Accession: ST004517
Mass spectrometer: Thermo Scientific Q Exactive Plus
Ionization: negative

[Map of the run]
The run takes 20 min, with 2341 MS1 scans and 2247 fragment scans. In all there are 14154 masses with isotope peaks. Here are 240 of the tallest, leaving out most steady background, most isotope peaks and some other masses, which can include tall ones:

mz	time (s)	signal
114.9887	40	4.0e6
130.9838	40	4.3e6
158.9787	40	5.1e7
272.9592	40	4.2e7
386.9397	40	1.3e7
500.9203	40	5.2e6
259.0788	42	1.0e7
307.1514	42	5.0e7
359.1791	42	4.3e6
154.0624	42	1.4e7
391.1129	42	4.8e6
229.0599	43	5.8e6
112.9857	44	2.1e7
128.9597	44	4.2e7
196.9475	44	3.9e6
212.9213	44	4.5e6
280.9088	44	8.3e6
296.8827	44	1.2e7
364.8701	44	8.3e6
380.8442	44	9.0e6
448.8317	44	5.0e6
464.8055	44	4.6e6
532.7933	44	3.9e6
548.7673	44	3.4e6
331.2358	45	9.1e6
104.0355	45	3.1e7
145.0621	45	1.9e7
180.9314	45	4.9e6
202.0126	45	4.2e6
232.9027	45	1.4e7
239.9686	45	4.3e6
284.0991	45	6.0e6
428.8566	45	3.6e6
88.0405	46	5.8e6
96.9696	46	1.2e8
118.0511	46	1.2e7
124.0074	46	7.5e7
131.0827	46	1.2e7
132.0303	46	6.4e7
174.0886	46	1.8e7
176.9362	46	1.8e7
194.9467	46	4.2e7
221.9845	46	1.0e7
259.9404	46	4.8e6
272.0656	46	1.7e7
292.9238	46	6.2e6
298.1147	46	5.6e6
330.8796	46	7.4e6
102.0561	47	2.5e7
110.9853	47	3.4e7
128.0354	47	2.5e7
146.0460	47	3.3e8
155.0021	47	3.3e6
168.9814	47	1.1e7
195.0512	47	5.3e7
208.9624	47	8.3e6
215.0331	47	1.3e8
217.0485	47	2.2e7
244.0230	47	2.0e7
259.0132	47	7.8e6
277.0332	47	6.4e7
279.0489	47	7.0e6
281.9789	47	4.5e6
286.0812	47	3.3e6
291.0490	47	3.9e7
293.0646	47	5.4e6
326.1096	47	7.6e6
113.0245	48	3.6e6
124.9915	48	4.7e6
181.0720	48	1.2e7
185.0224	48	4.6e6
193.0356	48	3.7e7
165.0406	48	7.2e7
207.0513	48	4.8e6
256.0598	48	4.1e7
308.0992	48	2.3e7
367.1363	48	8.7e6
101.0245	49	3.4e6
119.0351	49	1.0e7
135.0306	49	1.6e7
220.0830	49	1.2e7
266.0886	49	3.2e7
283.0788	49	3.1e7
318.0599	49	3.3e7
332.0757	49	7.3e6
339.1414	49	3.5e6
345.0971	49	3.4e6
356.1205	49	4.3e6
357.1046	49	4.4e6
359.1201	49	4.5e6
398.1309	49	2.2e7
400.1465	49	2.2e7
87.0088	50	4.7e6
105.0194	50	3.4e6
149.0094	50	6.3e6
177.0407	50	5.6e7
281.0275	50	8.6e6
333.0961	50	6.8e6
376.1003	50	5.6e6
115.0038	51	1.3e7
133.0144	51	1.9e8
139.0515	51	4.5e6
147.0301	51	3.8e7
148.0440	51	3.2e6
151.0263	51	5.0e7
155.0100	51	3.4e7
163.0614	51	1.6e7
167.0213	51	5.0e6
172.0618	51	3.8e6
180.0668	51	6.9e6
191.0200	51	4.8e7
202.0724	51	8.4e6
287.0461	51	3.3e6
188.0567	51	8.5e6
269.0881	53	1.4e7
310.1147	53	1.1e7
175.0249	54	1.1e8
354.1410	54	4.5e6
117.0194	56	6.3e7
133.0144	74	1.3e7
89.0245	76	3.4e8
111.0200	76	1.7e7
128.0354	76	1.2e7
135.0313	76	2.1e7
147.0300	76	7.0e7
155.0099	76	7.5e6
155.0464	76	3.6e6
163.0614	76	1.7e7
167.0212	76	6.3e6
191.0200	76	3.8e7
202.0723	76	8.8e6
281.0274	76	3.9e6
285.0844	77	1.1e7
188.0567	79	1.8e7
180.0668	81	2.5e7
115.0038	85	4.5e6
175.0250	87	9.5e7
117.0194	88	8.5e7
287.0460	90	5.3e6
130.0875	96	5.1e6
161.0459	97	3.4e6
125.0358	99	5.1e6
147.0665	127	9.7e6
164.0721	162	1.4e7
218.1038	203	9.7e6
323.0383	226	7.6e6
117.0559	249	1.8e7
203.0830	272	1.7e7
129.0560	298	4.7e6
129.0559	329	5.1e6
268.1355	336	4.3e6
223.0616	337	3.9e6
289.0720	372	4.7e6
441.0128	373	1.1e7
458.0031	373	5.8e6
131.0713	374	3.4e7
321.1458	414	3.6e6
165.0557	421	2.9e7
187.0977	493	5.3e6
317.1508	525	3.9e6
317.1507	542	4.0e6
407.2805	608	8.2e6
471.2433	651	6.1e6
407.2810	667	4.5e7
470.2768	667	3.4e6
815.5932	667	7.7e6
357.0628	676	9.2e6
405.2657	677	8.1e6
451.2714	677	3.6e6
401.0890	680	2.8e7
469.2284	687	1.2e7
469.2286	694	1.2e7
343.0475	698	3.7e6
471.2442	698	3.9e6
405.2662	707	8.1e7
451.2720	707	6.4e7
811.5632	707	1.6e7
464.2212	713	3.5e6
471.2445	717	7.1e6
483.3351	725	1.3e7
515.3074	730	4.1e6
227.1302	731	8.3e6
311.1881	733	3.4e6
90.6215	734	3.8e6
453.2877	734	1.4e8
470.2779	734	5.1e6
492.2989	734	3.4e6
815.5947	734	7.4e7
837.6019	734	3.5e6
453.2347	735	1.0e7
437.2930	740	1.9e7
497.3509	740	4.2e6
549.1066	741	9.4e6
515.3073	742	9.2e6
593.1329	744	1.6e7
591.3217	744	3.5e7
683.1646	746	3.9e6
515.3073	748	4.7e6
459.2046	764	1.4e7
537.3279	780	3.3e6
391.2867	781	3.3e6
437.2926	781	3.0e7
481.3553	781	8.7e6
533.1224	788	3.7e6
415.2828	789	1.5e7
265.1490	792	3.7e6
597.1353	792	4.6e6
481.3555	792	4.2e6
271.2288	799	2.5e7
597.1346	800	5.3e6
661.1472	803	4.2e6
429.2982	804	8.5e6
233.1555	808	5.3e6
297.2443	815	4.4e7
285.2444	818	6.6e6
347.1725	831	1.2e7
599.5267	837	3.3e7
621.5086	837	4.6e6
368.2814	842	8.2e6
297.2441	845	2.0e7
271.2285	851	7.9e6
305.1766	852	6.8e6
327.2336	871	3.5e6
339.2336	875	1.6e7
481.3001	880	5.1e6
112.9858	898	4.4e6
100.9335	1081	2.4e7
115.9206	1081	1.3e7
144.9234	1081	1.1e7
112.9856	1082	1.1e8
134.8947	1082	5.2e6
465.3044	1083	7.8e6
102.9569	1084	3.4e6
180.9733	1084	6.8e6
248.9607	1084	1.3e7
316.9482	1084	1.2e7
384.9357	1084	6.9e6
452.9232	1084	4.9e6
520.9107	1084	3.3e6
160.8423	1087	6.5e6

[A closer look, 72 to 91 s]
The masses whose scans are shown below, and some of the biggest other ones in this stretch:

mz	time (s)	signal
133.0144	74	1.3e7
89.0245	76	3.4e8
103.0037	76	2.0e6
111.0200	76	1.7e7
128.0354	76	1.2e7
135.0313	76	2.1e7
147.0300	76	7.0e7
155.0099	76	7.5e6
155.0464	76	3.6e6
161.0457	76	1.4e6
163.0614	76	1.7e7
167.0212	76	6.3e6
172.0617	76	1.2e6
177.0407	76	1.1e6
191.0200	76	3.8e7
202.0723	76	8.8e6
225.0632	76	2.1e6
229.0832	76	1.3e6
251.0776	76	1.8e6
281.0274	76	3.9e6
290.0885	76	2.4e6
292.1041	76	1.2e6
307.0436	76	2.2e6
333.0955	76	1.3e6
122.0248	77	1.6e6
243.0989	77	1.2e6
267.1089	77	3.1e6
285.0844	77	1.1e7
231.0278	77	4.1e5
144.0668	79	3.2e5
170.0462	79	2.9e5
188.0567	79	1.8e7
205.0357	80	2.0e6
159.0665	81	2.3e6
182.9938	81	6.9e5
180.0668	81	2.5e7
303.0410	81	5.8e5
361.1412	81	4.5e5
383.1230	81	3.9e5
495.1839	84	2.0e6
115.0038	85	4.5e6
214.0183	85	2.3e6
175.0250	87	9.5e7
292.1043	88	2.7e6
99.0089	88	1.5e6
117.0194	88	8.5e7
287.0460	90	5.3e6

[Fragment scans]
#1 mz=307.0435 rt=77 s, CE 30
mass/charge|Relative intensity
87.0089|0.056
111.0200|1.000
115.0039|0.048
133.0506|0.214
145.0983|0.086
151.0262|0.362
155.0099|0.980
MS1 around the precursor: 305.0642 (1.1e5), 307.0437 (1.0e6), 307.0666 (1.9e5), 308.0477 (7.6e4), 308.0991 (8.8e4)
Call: Candidate ion formulas, none certain: C10H15N2O5S2-, score 0.50.

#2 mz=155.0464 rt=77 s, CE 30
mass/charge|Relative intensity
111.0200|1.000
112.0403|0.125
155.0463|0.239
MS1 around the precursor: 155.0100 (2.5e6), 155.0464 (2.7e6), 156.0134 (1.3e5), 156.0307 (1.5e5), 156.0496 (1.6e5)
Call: Likely formula C6H8N2O3 ([M-H]-, ion C6H7N2O3-).
Annotated peaks: 155.0463 C6H7N2O3- precursor; 112.0403 C5H6NO2- (loss of HNCO); 111.0200 C4H3N2O2- (loss of C2H4O)

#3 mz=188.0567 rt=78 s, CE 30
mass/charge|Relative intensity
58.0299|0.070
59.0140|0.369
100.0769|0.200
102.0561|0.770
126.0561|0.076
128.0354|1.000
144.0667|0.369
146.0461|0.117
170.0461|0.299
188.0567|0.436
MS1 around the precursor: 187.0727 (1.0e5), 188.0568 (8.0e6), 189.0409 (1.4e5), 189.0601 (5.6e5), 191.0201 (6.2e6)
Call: N-acetyl-dl-glutamic acid, C7H11NO5, [M-H]-, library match (level 2). SMILES CC(=O)NC(CCC(=O)O)C(=O)O.
Annotated peaks: 188.0567 C7H10NO5- precursor; 170.0461 C7H8NO4- (loss of H2O); 146.0461 C5H8NO4- (loss of C2H2O); 144.0667 C6H10NO3- (loss of CO2); 128.0354 C5H6NO3- from *CC(NC(C)=O)C(=O)O; 126.0561 C6H8NO2- (loss of CH2O3); 102.0561 C4H8NO2- (loss of C3H2O3); 100.0769 C5H10NO- (loss of C2O4); 59.0140 C2H3O2- acetate or sugar cross-ring ion; 58.0299 C2H4NO-

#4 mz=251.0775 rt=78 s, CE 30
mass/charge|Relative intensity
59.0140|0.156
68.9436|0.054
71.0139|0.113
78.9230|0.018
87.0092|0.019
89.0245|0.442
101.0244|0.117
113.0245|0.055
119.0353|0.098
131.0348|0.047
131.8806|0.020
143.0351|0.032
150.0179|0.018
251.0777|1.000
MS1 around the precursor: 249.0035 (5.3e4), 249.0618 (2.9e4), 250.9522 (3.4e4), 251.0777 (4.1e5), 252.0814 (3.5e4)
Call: Ion formula C9H15O8-; adduct and structure open.
Annotated peaks: 251.0777 C9H15O8- precursor; 143.0351 C6H7O4-; 131.0348 C5H7O4-; 119.0353 C4H7O4-; 113.0245 C5H5O3-; 101.0244 C4H5O3-; 89.0245 C3H5O3-; 87.0092 C3H3O3-; 71.0139 C3H3O2-; 59.0140 C2H3O2-

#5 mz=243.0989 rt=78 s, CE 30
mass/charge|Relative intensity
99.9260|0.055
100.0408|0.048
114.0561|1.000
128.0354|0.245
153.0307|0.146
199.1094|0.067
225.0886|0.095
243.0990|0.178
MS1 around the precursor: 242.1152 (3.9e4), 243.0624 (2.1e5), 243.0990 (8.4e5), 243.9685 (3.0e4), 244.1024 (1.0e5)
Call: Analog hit: Val-Glu | CC(C)C(N)C(=O)NC(CCC(=O)O)C(=O)O | [M-H]- | delta -2.0157 | -H2. That gives C10H16N2O5 ([M-H]-). The link is tentative.
Annotated peaks: 243.0990 C10H15N2O5- precursor; 225.0886 C10H13N2O4- (loss of H2O); 199.1094 C9H15N2O3- (loss of CO2); 128.0354 C5H6NO3-; 114.0561 C5H8NO2-; 100.0408 C4H6NO2-

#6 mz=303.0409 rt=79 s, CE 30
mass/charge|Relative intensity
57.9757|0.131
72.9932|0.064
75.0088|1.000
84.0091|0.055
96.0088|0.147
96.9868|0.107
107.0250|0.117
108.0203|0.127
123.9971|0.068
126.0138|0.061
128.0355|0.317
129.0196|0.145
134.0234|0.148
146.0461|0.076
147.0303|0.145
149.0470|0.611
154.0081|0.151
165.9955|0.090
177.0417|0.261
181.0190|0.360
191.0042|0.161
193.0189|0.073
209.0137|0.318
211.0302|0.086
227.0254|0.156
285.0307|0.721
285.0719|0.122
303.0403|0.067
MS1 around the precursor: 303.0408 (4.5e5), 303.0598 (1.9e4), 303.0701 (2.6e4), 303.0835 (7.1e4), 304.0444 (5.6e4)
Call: Likely formula C9H12N4O6S ([M-H]-, ion C9H11N4O6S-).
Possible structures for C9H12N4O6S [M-H]- (probability): Nc1nc(C(=NOCC(=O)O)C(=O)NCC(O)O)cs1, p=43%; none of these, p=57%
Annotated peaks: 303.0403 C9H11N4O6S- precursor; 285.0307 C9H9N4O5S- (loss of H2O); 227.0254 C7H7N4O3S- (loss of C2H4O3); 211.0302 C7H7N4O2S- (loss of C2H4O4); 209.0137 C7H5N4O2S- (loss of C2H6O4); 193.0189 C7H5N4OS-; 181.0190 C6H5N4OS-; 177.0417 C7H5N4O2-; 154.0081 C5H4N3OS-; 149.0470 C6H5N4O-; 146.0461 C5H8NO4-; 129.0196 C5H5O4-; 128.0355 C5H6NO3-; 126.0138 C4H4N3S-; 123.9971 C4H2N3S-; 108.0203 C4H2N3O-; 107.0250 C5H3N2O-; 96.9868 C3HN2S-; 96.0088 C4H2NO2-; 84.0091 C3H2NO2-; 75.0088 C2H3O3-; 72.9932 C2HO3-; 57.9757 CNS-

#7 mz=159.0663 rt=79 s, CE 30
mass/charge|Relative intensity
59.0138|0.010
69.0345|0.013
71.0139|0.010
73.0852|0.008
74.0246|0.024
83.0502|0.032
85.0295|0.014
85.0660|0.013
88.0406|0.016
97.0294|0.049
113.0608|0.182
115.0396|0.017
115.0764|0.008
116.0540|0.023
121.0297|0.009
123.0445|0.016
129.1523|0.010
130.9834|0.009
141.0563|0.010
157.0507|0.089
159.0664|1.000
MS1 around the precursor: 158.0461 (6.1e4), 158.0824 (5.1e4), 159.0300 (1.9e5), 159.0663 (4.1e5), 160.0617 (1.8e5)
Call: Ion formula C7H11O4-; adduct and structure open.
Annotated peaks: 159.0664 C7H11O4- precursor; 141.0563 C7H9O3- (loss of H2O); 123.0445 C7H7O2- (loss of 2 H2O); 115.0764 C6H11O2- (loss of CO2); 115.0396 C5H7O3- (loss of C2H4O); 113.0608 C6H9O2- (loss of CH2O2); 97.0294 C5H5O2- (loss of C2H6O2); 85.0660 C5H9O- (loss of C2H2O3); 85.0295 C4H5O2- (loss of C3H6O2); 83.0502 C5H7O- (loss of C2H4O3); 71.0139 C3H3O2- (loss of C4H8O2); 69.0345 C4H5O- (loss of C3H6O3); 59.0138 C2H3O2-

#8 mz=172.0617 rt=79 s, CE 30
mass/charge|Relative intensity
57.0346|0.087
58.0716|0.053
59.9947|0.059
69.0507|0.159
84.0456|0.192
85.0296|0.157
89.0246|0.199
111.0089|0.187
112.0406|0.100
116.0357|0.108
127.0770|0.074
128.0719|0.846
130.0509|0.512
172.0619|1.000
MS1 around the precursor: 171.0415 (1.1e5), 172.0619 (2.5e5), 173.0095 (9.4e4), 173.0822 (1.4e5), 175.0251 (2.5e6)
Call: Ion formula C7H10NO4-; adduct and structure open.
Annotated peaks: 172.0619 C7H10NO4- precursor; 130.0509 C5H8NO3- (loss of C2H2O); 128.0719 C6H10NO2- (loss of CO2); 116.0357 C4H6NO3- (loss of C3H4O); 112.0406 C5H6NO2- (loss of C2H4O2); 111.0089 C5H3O3- (loss of C2H7NO); 89.0246 C3H5O3- (loss of C4H5NO); 85.0296 C4H5O2- (loss of C3H5NO2); 84.0456 C4H6NO- (loss of C3H4O3); 57.0346 C3H5O-

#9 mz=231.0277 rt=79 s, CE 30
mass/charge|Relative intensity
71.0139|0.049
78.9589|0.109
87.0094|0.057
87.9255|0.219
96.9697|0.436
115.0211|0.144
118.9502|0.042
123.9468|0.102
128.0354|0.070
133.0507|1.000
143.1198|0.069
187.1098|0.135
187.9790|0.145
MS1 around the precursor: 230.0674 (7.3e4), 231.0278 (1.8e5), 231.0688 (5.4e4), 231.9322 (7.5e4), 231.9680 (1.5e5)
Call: Ion formula C5H12O8P-; adduct and structure open.
Annotated peaks: 133.0507 C5H9O4- (loss of H3PO4); 96.9697 H2O4P-; 87.0094 C3H3O3-; 78.9589 O3P-; 71.0139 C3H3O2-

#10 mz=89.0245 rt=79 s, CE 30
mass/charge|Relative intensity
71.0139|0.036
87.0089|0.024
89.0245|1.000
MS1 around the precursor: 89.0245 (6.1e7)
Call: Ion formula C3H5O3-; adduct and structure open. Possibly formed in the source.
Annotated peaks: 89.0245 C3H5O3- precursor; 71.0139 C3H3O2- (loss of H2O)

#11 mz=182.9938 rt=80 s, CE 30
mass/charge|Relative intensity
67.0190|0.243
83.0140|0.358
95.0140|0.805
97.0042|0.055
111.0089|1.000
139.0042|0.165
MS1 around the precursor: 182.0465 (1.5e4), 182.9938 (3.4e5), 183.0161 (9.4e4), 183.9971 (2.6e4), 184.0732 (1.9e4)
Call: Likely formula C7H4O6 ([M-H]-, ion C7H3O6-).
Possible structures for C7H4O6 [M-H]- (probability): 3-(2,5-dioxofuran-3-yl)-2-oxopropanoic acid, O=C1C=C(CC(=O)C(=O)O)C(=O)O1, p=12%; 2,7-dioxaspiro[4.4]nonane-1,3,6,8-tetrone, O=C1CC2(CC(=O)OC2=O)C(=O)O1, p=7%; 7,7a-dihydro-3aH-furo[3,4-c]pyran-1,3,4,6-tetrone, O=C1CC2C(=O)OC(=O)C2C(=O)O1, p=3%; none of these, p=78%
Annotated peaks: 111.0089 C5H3O3- (loss of C2O3); 95.0140 C5H3O2- (loss of C2O4); 83.0140 C4H3O2- (loss of C3O4); 67.0190 C4H3O-

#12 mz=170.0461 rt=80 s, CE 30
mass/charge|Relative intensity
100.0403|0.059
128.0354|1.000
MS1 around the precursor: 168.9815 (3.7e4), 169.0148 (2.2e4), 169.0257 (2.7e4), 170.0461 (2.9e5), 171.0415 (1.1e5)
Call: Appears at about the same time as scan 3, and together they fit one molecule, C7H11NO5, as [M-H]- there and [M-H-H2O]- here. That would make the ion C7H8NO4-.
Annotated peaks: 128.0354 C5H6NO3- (loss of C2H2O); 100.0403 C4H6NO2- (loss of C3H2O2)

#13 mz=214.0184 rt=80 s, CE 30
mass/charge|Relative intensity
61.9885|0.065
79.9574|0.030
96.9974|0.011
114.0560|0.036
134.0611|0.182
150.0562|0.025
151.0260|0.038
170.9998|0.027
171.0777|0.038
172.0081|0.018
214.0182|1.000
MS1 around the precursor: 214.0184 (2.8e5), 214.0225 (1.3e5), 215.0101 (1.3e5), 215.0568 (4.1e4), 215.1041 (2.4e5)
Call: Best ion formula, uncertain: C8H8NO4S-.
Annotated peaks: 214.0182 C8H8NO4S- precursor; 172.0081 C6H6NO3S- (loss of C2H2O); 170.9998 C6H5NO3S-•; 150.0562 C8H8NO2- (loss of O2S); 134.0611 C8H8NO- (loss of SO3); 114.0560 C5H8NO2- (loss of C3O2S)

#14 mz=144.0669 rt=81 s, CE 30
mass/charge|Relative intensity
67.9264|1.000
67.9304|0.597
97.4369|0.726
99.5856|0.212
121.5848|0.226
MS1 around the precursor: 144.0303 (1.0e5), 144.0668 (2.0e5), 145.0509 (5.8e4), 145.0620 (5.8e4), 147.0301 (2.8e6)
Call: Elutes with scan 3, whose fragments include this mass, so it may be a piece broken off in the ion source. Without that clue: Ion formula C6H10NO3-; adduct and structure open. A better scan would help confirm this. Much of the strong signal is not assigned to this ion.

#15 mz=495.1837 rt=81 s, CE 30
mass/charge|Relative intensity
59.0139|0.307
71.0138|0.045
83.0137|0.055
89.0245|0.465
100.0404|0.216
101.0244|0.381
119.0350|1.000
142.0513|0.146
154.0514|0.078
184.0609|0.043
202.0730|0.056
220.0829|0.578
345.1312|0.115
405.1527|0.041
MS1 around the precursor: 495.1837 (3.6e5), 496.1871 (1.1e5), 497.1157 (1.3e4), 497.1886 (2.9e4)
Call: Tentatively (NAG)(NAM)-None, CC(=O)NC1C(OC2C(CO)OC(O)C(NC(C)=O)C2OC(C)C(=O)O)OC(CO)C(O)C1O (C19H32N2O13, [M-H]-). Likely class: Organooxygen compounds.
Possible structures for C19H32N2O13 [M-H]- (probability): (NAG)(NAM)-None, CC(=O)NC1C(OC2C(CO)OC(O)C(NC(C)=O)C2OC(C)C(=O)O)OC(CO)C(O)C1O, p=55%; CC(=O)NC(C=O)C(OC(C)C(=O)O)C(OC1OC(CO)C(O)C(O)C1NC(C)=O)C(O)CO, p=6%; CC(=O)NC1C(OC2C(O)C(CO)OC(OC(C=O)CO)C2NC(C)=O)OC(CO)C(O)C1O, p=4%; CCOC(=O)CC(=O)NC1C(O)OC(CO)C(OC2OC(CO)C(O)C(O)C2NC(C)=O)C1O, p=3%; CC(=O)NC1C(O)OC(CO)C(O)C1OC(C)(C(=O)O)C1OC(CO)C(O)C(O)C1NC(C)=O, p=3%; none of these, p=29%
Annotated peaks: 405.1527 C16H25N2O10- (loss of C3H6O3); 345.1312 C14H21N2O8-; 220.0829 C8H14NO6-; 202.0730 C8H12NO5-; 184.0609 C8H10NO4-; 154.0514 C7H8NO3-; 142.0513 C6H8NO3-; 119.0350 C4H7O4-; 101.0244 C4H5O3-; 100.0404 C4H6NO2-; 89.0245 C3H5O3-; 83.0137 C4H3O2-; 71.0138 C3H3O2-; 59.0139 C2H3O2-

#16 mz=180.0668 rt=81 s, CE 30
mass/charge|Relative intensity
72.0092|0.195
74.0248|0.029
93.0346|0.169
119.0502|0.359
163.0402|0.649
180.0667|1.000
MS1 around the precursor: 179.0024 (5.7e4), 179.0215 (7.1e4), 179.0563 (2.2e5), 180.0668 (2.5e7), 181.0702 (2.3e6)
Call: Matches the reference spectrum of Tyrosine. Formula C9H11NO3, ion [M-H]-, structure NC(Cc1ccc(O)cc1)C(=O)O.
Annotated peaks: 180.0667 C9H10NO3- precursor; 163.0402 C9H7O3- (loss of NH3); 119.0502 C8H7O- (loss of CH3NO2); 93.0346 C6H5O- from *c1ccc(O)cc1; 74.0248 C2H4NO2- glycinate; 72.0092 C2H2NO2-

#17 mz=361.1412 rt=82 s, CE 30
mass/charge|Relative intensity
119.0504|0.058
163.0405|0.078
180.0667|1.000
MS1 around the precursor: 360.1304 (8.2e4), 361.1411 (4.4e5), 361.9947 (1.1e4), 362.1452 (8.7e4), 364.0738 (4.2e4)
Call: Comes out with scan 16, and the two masses fit one molecule, C9H11NO3, as [M-H]- there and [2M-H]- here. That would make the ion C18H21N2O6-.
Annotated peaks: 180.0667 C9H10NO3-; 163.0405 C9H7O3-; 119.0504 C8H7O-

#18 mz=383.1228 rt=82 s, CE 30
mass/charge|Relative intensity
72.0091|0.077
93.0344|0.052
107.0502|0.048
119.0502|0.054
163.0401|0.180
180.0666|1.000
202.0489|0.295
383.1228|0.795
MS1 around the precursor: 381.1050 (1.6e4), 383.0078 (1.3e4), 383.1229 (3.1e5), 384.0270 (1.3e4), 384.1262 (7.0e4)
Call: Elutes with scan 16, and together they fit one molecule, C9H11NO3, as [M-H]- there and [2M+Na-2H]- here. That would make the ion C18H20N2NaO6-.
Annotated peaks: 383.1228 C18H20N2NaO6- precursor; 202.0489 C9H9NNaO3-; 180.0666 C9H10NO3-; 163.0401 C9H7O3-; 119.0502 C8H7O-; 107.0502 C7H7O-; 93.0344 C6H5O-; 72.0091 C2H2NO2-

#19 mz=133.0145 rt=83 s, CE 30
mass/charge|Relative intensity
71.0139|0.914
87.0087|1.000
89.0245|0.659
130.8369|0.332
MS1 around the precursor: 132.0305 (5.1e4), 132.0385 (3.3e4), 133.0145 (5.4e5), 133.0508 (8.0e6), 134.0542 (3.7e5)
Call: Ion formula C4H5O5-; adduct and structure open.
Annotated peaks: 89.0245 C3H5O3- (loss of CO2); 87.0087 C3H3O3- (loss of CH2O2); 71.0139 C3H3O2- (loss of CH2O3)

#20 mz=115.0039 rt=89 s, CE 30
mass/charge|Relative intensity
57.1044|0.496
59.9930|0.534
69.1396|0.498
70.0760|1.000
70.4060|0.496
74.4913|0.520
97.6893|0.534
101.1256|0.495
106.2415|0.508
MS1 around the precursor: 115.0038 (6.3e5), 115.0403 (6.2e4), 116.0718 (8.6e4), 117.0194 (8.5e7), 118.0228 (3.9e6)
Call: Ion formula C4H3O4-; adduct and structure open. Possibly formed in the source. Much of the strong signal is not assigned to this ion.

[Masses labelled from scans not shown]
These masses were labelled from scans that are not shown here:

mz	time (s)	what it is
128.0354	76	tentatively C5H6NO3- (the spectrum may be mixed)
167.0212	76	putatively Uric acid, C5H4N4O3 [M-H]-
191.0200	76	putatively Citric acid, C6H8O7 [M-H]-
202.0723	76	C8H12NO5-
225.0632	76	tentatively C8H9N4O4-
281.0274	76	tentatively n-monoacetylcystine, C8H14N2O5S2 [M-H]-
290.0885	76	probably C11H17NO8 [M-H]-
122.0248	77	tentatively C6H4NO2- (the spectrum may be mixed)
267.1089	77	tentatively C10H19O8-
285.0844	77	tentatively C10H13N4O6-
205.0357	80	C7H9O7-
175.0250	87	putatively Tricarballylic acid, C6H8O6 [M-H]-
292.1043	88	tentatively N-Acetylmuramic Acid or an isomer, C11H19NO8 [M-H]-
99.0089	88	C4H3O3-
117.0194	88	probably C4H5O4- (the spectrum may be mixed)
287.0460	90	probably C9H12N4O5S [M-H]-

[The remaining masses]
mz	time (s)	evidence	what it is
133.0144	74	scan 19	C4H5O5-
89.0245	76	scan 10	probably C3H5O3-
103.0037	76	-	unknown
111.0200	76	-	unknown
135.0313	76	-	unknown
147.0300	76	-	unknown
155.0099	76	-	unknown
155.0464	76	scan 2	probably C6H8N2O3 [M-H]-
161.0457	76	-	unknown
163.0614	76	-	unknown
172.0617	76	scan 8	C7H10NO4-
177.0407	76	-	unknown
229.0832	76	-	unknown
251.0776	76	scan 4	C9H15O8-
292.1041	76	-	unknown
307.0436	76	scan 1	unknown
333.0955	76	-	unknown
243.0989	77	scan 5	probably C10H16N2O5 [M-H]-
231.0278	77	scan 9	C5H12O8P-
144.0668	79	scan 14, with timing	C6H10NO3-, probably an in-source fragment of the molecule that gives 188.0567 (putatively N-acetyl-dl-glutamic acid)
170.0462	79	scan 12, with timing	probably [M-H-H2O]- of the molecule that gives 188.0567 (putatively N-acetyl-dl-glutamic acid)
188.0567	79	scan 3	putatively N-acetyl-dl-glutamic acid, C7H11NO5 [M-H]-
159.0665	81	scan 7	C7H11O4-
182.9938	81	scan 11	probably C7H4O6 [M-H]-
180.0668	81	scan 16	putatively Tyrosine, C9H11NO3 [M-H]-
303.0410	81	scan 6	probably C9H12N4O6S [M-H]-
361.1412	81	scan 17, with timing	probably [2M-H]- of the molecule that gives 180.0668 (putatively Tyrosine)
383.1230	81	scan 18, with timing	probably [2M+Na-2H]- of the molecule that gives 180.0668 (putatively Tyrosine)
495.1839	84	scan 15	tentatively (NAG)(NAM)-None, C19H32N2O13 [M-H]-
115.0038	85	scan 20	probably C4H3O4- (the spectrum may be mixed)
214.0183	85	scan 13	tentatively C8H8NO4S-

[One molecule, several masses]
- At 79 s, 3 masses probably come from one molecule, putatively N-acetyl-dl-glutamic acid (C7H11NO5): 188.0567 [M-H]-, 170.0462 [M-H-H2O]- and 144.0668 fragment.
- At 81 s, 3 masses probably come from one molecule, putatively Tyrosine (C9H11NO3): 180.0668 [M-H]-, 361.1412 [2M-H]- and 383.1230 [2M+Na-2H]-.